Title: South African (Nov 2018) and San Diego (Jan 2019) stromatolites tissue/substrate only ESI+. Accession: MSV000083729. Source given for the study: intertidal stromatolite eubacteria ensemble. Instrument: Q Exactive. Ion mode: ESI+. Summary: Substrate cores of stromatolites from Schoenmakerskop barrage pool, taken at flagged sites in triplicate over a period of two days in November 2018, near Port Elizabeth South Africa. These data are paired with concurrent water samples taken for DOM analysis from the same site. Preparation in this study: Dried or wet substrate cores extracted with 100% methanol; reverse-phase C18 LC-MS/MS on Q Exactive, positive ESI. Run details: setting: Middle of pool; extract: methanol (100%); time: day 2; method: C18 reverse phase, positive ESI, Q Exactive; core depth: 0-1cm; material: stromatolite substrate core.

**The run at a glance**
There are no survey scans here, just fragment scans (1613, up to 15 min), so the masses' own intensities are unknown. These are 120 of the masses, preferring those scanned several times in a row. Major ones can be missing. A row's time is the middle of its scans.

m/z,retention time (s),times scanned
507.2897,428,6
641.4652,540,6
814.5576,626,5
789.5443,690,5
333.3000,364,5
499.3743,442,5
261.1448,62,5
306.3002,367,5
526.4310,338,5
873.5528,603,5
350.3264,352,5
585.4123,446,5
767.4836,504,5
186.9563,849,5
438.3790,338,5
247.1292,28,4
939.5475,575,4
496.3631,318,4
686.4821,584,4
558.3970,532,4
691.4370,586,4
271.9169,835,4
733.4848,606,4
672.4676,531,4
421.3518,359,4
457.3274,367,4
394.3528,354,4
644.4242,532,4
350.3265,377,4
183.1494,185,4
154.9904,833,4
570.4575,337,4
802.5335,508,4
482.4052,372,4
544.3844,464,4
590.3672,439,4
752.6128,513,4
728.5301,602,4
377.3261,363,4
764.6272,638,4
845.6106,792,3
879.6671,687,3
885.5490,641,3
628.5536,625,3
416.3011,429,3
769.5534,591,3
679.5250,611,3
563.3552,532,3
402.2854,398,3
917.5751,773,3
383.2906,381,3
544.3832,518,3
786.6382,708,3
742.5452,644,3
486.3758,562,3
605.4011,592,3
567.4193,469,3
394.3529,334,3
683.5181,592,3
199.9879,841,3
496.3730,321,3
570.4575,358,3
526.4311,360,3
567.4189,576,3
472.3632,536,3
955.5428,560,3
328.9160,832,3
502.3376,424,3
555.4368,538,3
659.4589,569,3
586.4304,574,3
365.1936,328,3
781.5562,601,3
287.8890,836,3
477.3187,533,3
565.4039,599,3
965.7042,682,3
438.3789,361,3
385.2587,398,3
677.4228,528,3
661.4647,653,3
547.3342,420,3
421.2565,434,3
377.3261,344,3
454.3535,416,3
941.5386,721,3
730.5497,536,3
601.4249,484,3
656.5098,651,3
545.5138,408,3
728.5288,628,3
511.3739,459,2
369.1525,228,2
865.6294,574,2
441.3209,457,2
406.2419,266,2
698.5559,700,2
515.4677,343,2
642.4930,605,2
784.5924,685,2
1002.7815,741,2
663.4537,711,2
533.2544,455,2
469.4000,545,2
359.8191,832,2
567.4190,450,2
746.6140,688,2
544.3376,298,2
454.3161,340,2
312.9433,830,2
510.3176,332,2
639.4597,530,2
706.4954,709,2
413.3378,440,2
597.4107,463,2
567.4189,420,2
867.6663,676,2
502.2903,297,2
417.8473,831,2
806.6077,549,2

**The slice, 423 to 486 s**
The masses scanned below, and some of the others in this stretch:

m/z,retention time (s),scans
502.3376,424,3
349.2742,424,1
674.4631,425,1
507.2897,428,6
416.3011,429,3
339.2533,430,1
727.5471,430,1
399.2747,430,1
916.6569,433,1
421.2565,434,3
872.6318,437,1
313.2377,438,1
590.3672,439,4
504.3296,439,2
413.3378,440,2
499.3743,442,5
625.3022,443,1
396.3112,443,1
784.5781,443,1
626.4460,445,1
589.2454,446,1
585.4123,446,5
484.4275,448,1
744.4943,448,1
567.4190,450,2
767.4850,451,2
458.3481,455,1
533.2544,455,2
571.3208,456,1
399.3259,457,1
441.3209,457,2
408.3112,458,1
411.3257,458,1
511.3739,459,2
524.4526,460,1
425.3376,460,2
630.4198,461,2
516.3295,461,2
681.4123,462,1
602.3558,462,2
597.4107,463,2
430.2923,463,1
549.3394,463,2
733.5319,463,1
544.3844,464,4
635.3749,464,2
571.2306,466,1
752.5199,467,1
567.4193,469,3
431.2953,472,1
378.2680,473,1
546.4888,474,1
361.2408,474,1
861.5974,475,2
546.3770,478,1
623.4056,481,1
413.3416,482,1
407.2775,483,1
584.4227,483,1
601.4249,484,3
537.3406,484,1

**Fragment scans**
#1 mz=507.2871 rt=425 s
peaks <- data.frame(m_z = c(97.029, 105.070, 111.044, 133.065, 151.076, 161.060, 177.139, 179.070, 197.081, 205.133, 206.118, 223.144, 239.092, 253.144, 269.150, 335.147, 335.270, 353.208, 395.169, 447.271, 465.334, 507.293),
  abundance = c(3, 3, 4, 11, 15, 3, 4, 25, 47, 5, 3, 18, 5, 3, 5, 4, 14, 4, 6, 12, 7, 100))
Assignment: By mass alone: 111.044 C6H7O2+, 105.070 C8H9+, 97.029 C5H5O2+.

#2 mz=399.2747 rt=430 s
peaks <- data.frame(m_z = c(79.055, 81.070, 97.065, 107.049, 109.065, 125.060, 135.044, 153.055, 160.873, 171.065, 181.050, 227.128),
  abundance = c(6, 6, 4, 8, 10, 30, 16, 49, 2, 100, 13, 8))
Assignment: Ion C22H39O6+, likely [M+H]+ of C22H38O6; structure open.
Annotated peaks:
  227.128: C12H19O4+
  181.050: C9H9O4+
  171.065: C8H11O4+
  153.055: C8H9O3+
  135.044: C8H7O2+
  125.060: C7H9O2+
  109.065: C7H9O+
  107.049: C7H7O+
  81.070: C6H9+
  79.055: C6H7+

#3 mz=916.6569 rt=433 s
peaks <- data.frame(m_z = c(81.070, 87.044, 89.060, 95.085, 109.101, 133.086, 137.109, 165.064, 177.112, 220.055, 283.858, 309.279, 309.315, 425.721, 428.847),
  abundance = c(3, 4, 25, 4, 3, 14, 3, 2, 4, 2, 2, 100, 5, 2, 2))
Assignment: Likely CCCCCCCCC=CCCCCCCCC(=O)OCCOCCOCCOCCOCCOCCOCCOCCOCCOCCOCCOCCOCCOCCO or a close isomer (C46H90O16, [M+NH4]+).
Annotated peaks:
  309.315: C21H41O+
  309.279: C20H37O2+
  133.086: C6H13O3+
  95.085: C7H11+
  89.060: C4H9O2+

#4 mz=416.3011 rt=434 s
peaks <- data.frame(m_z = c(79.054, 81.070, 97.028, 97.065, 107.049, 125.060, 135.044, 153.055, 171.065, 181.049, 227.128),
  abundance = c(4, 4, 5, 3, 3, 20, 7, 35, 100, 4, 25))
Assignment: Comes out with scan 2, and the two masses fit one molecule, C22H38O6, as [M+H]+ there and [M+NH4]+ here. So this ion is probably C22H42NO6+.
Annotated peaks:
  227.128: C12H19O4+
  171.065: C8H11O4+
  153.055: C8H9O3+
  135.044: C8H7O2+
  125.060: C7H9O2+
  97.028: C5H5O2+
  81.070: C6H9+
  79.054: C6H7+

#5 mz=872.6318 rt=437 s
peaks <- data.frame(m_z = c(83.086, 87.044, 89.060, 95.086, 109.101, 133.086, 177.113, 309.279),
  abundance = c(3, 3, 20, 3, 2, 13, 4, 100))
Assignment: Ion C44H90NO15+, likely [M+NH4]+ of C44H86O15; structure open.
Annotated peaks:
  309.279: C20H37O2+
  133.086: C6H13O3+
  89.060: C4H9O2+
Possible structures for C44H86O15 [M+NH4]+ (probability):
  0.20 CCCCCCCCC=CCCCCCCCC(=O)OCCOCCOCCOCCOCCOCCOCCOCCOCCOCCOCCOCCOCCO (in silico)
  0.80 not listed

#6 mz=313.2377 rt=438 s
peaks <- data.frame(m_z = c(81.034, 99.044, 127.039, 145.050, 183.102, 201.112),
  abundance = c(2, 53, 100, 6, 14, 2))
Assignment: Ion C18H33O4+, likely [M+H]+ of C18H32O4; structure open. Likely class: Fatty Acyls.
Annotated peaks:
  183.102: C10H15O3+
  145.050: C6H9O4+
  127.039: C6H7O3+
  99.044: C5H7O2+

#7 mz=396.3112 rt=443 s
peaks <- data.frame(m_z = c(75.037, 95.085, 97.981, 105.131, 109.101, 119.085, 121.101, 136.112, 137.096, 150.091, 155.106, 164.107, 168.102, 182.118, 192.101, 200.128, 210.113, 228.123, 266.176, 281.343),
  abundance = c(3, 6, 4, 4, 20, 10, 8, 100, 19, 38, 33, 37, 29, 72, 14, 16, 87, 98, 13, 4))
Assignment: The ion is C23H42NO4+. Likely class: Fatty Acyls.
Annotated peaks:
  266.176: C15H24NO3+
  228.123: C11H18NO4+
  210.113: C11H16NO3+
  200.128: C10H18NO3+
  192.101: C11H14NO2+
  182.118: C10H16NO2+
  168.102: C9H14NO2+
  164.107: C10H14NO+
  155.106: C9H15O2+
  150.091: C9H12NO+
  137.096: C9H13O+
  136.112: C9H14N+
  121.101: C9H13+
  119.085: C9H11+
  109.101: C8H13+
  95.085: C7H11+

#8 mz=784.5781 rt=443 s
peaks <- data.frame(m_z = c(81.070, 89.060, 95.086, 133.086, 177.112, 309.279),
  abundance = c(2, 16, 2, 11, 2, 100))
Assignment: Ion C40H82NO13+, likely [M+NH4]+ of C40H78O13; structure open.
Annotated peaks:
  309.279: C20H37O2+
  133.086: C6H13O3+
  89.060: C4H9O2+
Possible structures for C40H78O13 [M+NH4]+ (probability):
  0.20 CCCCCCCCC=CCCCCCCCC(=O)OCCOCCOCCOCCOCCOCCOCCOCCOCCOCCOCCO (in silico)
  0.80 not listed

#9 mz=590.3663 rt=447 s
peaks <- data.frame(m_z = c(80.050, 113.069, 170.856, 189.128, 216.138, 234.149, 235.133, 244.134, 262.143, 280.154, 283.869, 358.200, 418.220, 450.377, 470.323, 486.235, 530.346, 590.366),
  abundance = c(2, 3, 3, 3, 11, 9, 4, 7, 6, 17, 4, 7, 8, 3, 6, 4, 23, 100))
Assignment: Mass differences fit C2H4O2 to 530.346. Candidate ion formulas, none certain: C26H57NO11P+, score 0.73. If right, neutral C26H56NO11P, [M+H]+. If C26H57NO11P+: fragment formulas: 530.346 C24H53NO9P+, 470.323 C22H49NO7P+, 450.377 C24H52NO6+, 418.220 C16H37NO9P+, 358.200 C14H33NO7P+, 280.154 C15H22NO4+, 262.143 C15H20NO3+, 244.134 C15H18NO2+, 235.133 C14H19O3+, 234.149 C14H20NO2+, 216.138 C14H18NO+, 189.128 C13H17O+, 80.050 C5H6N+.

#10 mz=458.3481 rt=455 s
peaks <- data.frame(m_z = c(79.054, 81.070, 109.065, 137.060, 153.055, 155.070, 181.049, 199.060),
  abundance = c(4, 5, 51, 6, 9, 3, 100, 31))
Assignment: The ion is C25H48NO6+.
Annotated peaks:
  199.060: C9H11O5+
  181.049: C9H9O4+
  153.055: C8H9O3+
  137.060: C8H9O2+
  109.065: C7H9O+
  81.070: C6H9+
  79.054: C6H7+

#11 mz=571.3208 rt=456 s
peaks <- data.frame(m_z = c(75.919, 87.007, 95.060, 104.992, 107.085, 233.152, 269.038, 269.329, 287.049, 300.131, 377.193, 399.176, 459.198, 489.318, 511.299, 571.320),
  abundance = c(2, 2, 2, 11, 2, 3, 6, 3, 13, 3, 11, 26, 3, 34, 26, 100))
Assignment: Mass differences fit C2H4O2 to 511.299. By mass alone: 107.085 C8H11+, 95.060 C5H7N2+, 87.007 C3H3O3+.

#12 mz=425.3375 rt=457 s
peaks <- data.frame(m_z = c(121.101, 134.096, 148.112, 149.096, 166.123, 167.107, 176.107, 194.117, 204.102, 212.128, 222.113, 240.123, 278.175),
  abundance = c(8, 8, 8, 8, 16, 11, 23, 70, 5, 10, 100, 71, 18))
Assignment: Ion C24H45N2O4+, likely [M+NH4]+ of C24H41NO4; structure open.
Annotated peaks:
  240.123: C12H18NO4+
  222.113: C12H16NO3+
  212.128: C11H18NO3+
  204.102: C12H14NO2+
  194.117: C11H16NO2+
  176.107: C11H14NO+
  167.107: C10H15O2+
  166.123: C10H16NO+
  149.096: C10H13O+
  148.112: C10H14N+
  134.096: C9H12N+
  121.101: C9H13+

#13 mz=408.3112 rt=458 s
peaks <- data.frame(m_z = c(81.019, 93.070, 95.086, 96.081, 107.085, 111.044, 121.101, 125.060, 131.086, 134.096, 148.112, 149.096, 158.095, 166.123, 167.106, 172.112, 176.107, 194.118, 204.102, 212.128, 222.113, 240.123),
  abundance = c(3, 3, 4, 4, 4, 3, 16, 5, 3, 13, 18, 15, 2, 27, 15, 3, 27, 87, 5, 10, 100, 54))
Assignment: Appears at about the same time as scan 12, and the two masses fit one molecule, C24H41NO4, as [M+NH4]+ there and [M+H]+ here. The ion is then C24H42NO4+.
Annotated peaks:
  240.123: C12H18NO4+
  222.113: C12H16NO3+
  212.128: C11H18NO3+
  204.102: C12H14NO2+
  194.118: C11H16NO2+
  176.107: C11H14NO+
  167.106: C10H15O2+
  166.123: C10H16NO+
  149.096: C10H13O+
  148.112: C10H14N+
  134.096: C9H12N+
  125.060: C7H9O2+
  121.101: C9H13+
  96.081: C6H10N+

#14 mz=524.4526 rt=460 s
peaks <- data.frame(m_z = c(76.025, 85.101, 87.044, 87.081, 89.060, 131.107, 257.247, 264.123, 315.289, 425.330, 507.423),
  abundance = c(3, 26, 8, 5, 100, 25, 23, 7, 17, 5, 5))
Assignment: Ion C28H62NO7+, likely [M+NH4]+ of C28H58O7; structure open. Likely class: Organooxygen compounds.
Annotated peaks:
  507.423: C28H59O7+ (loss of NH3)
  257.247: C16H33O2+
  131.107: C7H15O2+
  87.081: C5H11O+
  87.044: C4H7O2+
  85.101: C6H13+

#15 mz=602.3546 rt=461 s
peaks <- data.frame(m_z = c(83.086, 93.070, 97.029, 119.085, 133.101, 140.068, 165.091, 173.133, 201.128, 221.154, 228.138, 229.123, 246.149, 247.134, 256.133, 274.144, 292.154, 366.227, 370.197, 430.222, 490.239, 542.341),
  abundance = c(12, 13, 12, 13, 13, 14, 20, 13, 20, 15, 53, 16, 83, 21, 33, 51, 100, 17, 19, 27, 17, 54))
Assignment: By mass alone: 173.133 C13H17+, 133.101 C10H13+, 119.085 C9H11+, 97.029 C5H5O2+, 93.070 C7H9+, 83.086 C6H11+.

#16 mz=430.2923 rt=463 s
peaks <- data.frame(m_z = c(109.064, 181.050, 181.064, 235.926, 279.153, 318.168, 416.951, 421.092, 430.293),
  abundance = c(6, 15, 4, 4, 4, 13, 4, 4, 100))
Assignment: Comes out with scan 12, and together they fit one molecule, C24H41NO4, as [M+NH4]+ there and [M+Na]+ here. The ion is then C24H41NNaO4+.
Annotated peaks:
  430.293: C24H41NNaO4+ precursor
  318.168: C16H25NNaO4+
  181.064: C13H9O+
  181.050: C9H9O4+
  109.064: C7H9O+

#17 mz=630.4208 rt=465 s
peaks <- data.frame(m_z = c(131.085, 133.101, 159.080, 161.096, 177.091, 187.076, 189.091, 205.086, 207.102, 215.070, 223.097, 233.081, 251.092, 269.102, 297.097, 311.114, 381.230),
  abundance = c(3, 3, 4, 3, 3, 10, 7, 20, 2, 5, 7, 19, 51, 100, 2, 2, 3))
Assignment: Ion formula probably C33H60NO10+. This ion alone may not settle the call.
Annotated peaks:
  269.102: C13H17O6+
  251.092: C13H15O5+
  233.081: C13H13O4+
  223.097: C12H15O4+
  215.070: C13H11O3+
  205.086: C12H13O3+
  189.091: C12H13O2+
  187.076: C12H11O2+

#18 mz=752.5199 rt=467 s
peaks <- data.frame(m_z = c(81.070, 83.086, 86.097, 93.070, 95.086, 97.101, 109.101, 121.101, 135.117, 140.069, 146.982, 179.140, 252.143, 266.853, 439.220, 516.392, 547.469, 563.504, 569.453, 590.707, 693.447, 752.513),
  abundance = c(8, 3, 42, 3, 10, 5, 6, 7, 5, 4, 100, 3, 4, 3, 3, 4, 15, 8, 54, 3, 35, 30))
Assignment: Ion C40H76NNaO8P+, likely [M+Na]+ of C40H76NO8P; structure open. Likely class: Glycerophospholipids.
Annotated peaks:
  752.513: C40H76NNaO8P+ precursor
  693.447: C37H67NaO8P+ (loss of C3H9N)
  146.982: C2H5NaO4P+
  135.117: C10H15+
  121.101: C9H13+
  109.101: C8H13+
  97.101: C7H13+
  95.086: C7H11+
  86.097: C5H12N+
  81.070: C6H9+

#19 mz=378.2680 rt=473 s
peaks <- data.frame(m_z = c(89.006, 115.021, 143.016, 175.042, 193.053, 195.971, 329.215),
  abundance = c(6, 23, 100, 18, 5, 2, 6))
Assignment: Likely methyl 3-(3-dodecoxy-3-oxopropyl)sulfanylpropanoate, CCCCCCCCCCCCOC(=O)CCSCCC(=O)OC or a close isomer (C19H36O4S, [M+NH4]+).
Annotated peaks:
  329.215: C18H33O3S+
  193.053: C7H13O4S+
  175.042: C7H11O3S+
  143.016: C6H7O2S+
  115.021: C5H7OS+
  89.006: C3H5OS+

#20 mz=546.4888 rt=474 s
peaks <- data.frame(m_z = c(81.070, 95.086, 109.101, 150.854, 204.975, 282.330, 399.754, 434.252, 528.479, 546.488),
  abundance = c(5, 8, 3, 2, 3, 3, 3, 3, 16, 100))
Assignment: Ion formula probably C35H64NO3+.
Annotated peaks:
  546.488: C35H64NO3+ precursor
  528.479: C35H62NO2+ (loss of H2O)
  109.101: C8H13+
  95.086: C7H11+
  81.070: C6H9+
Possible structures for C35H63NO3 [M+H]+ (probability):
  0.20 CCCCCCCCCCCCCCCC(=O)NC(CO)(CO)CCc1ccc(CCCCCCCC)cc1
  0.80 not listed

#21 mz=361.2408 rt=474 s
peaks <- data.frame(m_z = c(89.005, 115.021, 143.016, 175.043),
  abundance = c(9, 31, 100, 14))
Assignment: Elutes with scan 19, and the two masses fit one molecule, C19H36O4S, as [M+NH4]+ there and [M+H]+ here. [M+H]+ of C19H36O4S; a weak lead is methyl 3-(3-dodecoxy-3-oxopropyl)sulfanylpropanoate, CCCCCCCCCCCCOC(=O)CCSCCC(=O)OC or something close to it.
Annotated peaks:
  175.043: C7H11O3S+
  143.016: C6H7O2S+
  115.021: C5H7OS+
  89.005: C3H5OS+

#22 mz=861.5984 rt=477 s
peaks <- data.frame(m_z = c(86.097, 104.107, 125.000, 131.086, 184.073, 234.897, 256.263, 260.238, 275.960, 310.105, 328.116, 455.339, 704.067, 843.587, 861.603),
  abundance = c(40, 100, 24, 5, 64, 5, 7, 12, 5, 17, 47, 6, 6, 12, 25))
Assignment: Ion formula probably C45H86N2O11P+.
Annotated peaks:
  861.603: C45H86N2O11P+ precursor
  843.587: C45H84N2O10P+ (loss of H2O)
  310.105: C11H21NO7P+
  260.238: C18H30N+
  256.263: C16H34NO+
  184.073: C5H15NO4P+
  131.086: C10H11+
  125.000: C2H6O4P+
  104.107: C5H14NO+
  86.097: C5H12N+

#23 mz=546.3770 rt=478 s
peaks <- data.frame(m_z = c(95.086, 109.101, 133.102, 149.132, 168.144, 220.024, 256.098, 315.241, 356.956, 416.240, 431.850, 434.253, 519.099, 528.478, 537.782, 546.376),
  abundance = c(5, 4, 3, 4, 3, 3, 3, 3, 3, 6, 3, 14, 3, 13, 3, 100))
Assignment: By mass alone: 149.132 C11H17+, 133.102 C10H13+, 109.101 C8H13+, 95.086 C7H11+.

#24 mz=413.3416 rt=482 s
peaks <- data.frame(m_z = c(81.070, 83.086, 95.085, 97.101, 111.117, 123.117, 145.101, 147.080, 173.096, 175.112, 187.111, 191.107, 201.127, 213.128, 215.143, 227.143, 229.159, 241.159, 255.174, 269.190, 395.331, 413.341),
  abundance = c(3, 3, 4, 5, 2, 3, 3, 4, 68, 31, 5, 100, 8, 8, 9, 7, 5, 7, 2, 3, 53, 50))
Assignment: Ion C28H45O2+, likely [M+H]+ of C28H44O2; structure open. Likely class: Steroids and steroid derivatives.
Annotated peaks:
  413.341: C28H45O2+ precursor
  395.331: C28H43O+ (loss of H2O)
  241.159: C17H21O+
  229.159: C16H21O+
  227.143: C16H19O+
  215.143: C15H19O+
  213.128: C15H17O+
  201.127: C14H17O+
  191.107: C12H15O2+
  187.111: C13H15O+
  175.112: C12H15O+
  173.096: C12H13O+
  97.101: C7H13+
  95.085: C7H11+
Possible structures for C28H44O2 [M+H]+ (probability):
  0.20 CC(C)C(C)CCC(C)C1CCC2C3=C(CCC21C)C1(C)CCC(O)CC1=CC3=O (in silico)
  0.80 not listed

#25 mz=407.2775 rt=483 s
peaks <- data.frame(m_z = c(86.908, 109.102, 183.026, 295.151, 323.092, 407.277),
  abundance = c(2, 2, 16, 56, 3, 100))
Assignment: Ion C22H40NaO5+, likely [M+Na]+ of C22H40O5; structure open.
Annotated peaks:
  407.277: C22H40NaO5+ precursor
  295.151: C14H24NaO5+
  183.026: C6H8NaO5+
  109.102: C8H13+
Possible structures for C22H40O5 [M+Na]+ (probability):
  0.18 bis(2-ethylhexyl) oxolane-2,5-dicarboxylate, CCCCC(CC)COC(=O)C1CCC(C(=O)OCC(CC)CCCC)O1
  0.82 not listed

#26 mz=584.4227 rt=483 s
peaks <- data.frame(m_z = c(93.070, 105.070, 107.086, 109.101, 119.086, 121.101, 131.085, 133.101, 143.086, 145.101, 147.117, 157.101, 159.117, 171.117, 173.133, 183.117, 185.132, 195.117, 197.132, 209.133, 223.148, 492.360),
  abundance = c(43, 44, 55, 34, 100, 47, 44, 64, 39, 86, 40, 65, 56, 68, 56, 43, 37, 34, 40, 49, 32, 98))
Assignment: By mass alone: 173.133 C13H17+, 171.117 C13H15+, 159.117 C12H15+, 157.101 C12H13+, 147.117 C11H15+, 145.101 C11H13+, 143.086 C11H11+, 133.101 C10H13+, 131.085 C10H11+, 121.101 C9H13+, 119.086 C9H11+, 109.101 C8H13+, 107.086 C8H11+, 105.070 C8H9+, 93.070 C7H9+. Candidate ion formulas, none certain: C36H59NO3P+, score 0.09.

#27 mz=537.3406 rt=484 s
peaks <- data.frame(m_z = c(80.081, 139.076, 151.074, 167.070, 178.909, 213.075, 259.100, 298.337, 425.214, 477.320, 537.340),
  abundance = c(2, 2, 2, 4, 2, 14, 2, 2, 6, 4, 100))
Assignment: Mass differences fit C2H4O2 to 477.320. By mass alone: 139.076 C8H11O2+. Candidate ion formulas, none certain: C28H50NaO8+, score 0.22.

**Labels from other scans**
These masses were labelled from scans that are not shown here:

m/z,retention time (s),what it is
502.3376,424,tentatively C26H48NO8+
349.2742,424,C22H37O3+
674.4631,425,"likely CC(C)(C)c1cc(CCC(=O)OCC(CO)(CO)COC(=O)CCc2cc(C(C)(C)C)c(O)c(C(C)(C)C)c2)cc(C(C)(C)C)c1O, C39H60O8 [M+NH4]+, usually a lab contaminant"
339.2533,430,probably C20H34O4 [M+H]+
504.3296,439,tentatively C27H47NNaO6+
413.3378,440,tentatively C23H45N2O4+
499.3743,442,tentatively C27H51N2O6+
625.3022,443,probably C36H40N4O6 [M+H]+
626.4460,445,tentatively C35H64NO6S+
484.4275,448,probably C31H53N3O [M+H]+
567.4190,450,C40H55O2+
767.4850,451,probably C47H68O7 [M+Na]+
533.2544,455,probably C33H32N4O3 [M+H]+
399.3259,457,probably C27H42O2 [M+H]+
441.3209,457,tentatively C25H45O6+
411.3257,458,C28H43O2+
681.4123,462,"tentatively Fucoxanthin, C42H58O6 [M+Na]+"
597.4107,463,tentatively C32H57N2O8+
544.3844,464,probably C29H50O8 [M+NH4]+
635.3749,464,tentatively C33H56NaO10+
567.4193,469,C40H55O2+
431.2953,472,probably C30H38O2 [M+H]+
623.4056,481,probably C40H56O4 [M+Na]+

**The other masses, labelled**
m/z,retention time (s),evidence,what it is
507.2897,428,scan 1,unknown
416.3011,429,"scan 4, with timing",probably [M+NH4]+ of the molecule that gives 399.2747 (C22H38O6)
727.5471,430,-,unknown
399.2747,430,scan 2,probably C22H38O6 [M+H]+
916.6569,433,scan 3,"likely CCCCCCCCC=CCCCCCCCC(=O)OCCOCCOCCOCCOCCOCCOCCOCCOCCOCCOCCOCCOCCOCCO or an isomer, C46H90O16 [M+NH4]+, usually a lab contaminant"
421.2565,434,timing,probably [M+Na]+ of the molecule that gives 399.2747 (C22H38O6)
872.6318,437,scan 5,probably C44H86O15 [M+NH4]+
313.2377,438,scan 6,probably C18H32O4 [M+H]+
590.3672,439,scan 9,unknown
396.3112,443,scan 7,C23H42NO4+
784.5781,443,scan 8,probably C40H78O13 [M+NH4]+
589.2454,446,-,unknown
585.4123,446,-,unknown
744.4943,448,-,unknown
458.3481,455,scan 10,C25H48NO6+
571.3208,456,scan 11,unknown
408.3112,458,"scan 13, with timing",probably [M+H]+ of the molecule that gives 425.3376 (C24H41NO4)
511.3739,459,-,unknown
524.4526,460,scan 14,probably C28H58O7 [M+NH4]+
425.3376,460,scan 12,probably C24H41NO4 [M+NH4]+
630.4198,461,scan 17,tentatively C33H60NO10+
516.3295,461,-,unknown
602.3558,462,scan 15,unknown
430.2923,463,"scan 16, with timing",probably [M+Na]+ of the molecule that gives 425.3376 (C24H41NO4)
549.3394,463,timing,probably [M+Na]+ of the molecule that gives 544.3844 (C29H50O8)
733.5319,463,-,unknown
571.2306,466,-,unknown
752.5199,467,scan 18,probably C40H76NO8P [M+Na]+
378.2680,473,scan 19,"likely methyl 3-(3-dodecoxy-3-oxopropyl)sulfanylpropanoate or an isomer, C19H36O4S [M+NH4]+, usually a lab contaminant"
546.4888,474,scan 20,tentatively C35H64NO3+
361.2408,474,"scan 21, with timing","probably [M+H]+ of the molecule that gives 378.2680 (C19H36O4S), usually a lab contaminant"
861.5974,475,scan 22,tentatively C45H86N2O11P+
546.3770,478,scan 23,unknown
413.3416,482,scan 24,probably C28H44O2 [M+H]+
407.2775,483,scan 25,probably C22H40O5 [M+Na]+
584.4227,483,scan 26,unknown
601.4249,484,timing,probably [M+H]+ of the molecule that gives 623.4056 (C40H56O4)
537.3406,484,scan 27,unknown

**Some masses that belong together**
- At 430 s, 3 masses probably come from one molecule, C22H38O6: 399.2747 [M+H]+, 421.2565 [M+Na]+ and 416.3011 [M+NH4]+.
- At 460 s, 3 masses probably come from one molecule, C24H41NO4: 425.3376 [M+NH4]+, 408.3112 [M+H]+ and 430.2923 [M+Na]+.
- At 464 s, 2 masses probably come from one molecule, C29H50O8: 544.3844 [M+NH4]+ and 549.3394 [M+Na]+.
- At 473 s, 2 masses probably come from one molecule, likely methyl 3-(3-dodecoxy-3-oxopropyl)sulfanylpropanoate or an isomer (C19H36O4S), usually a lab contaminant: 378.2680 [M+NH4]+ and 361.2408 [M+H]+.
- At 481 s, 2 masses probably come from one molecule, C40H56O4: 623.4056 [M+Na]+ and 601.4249 [M+H]+.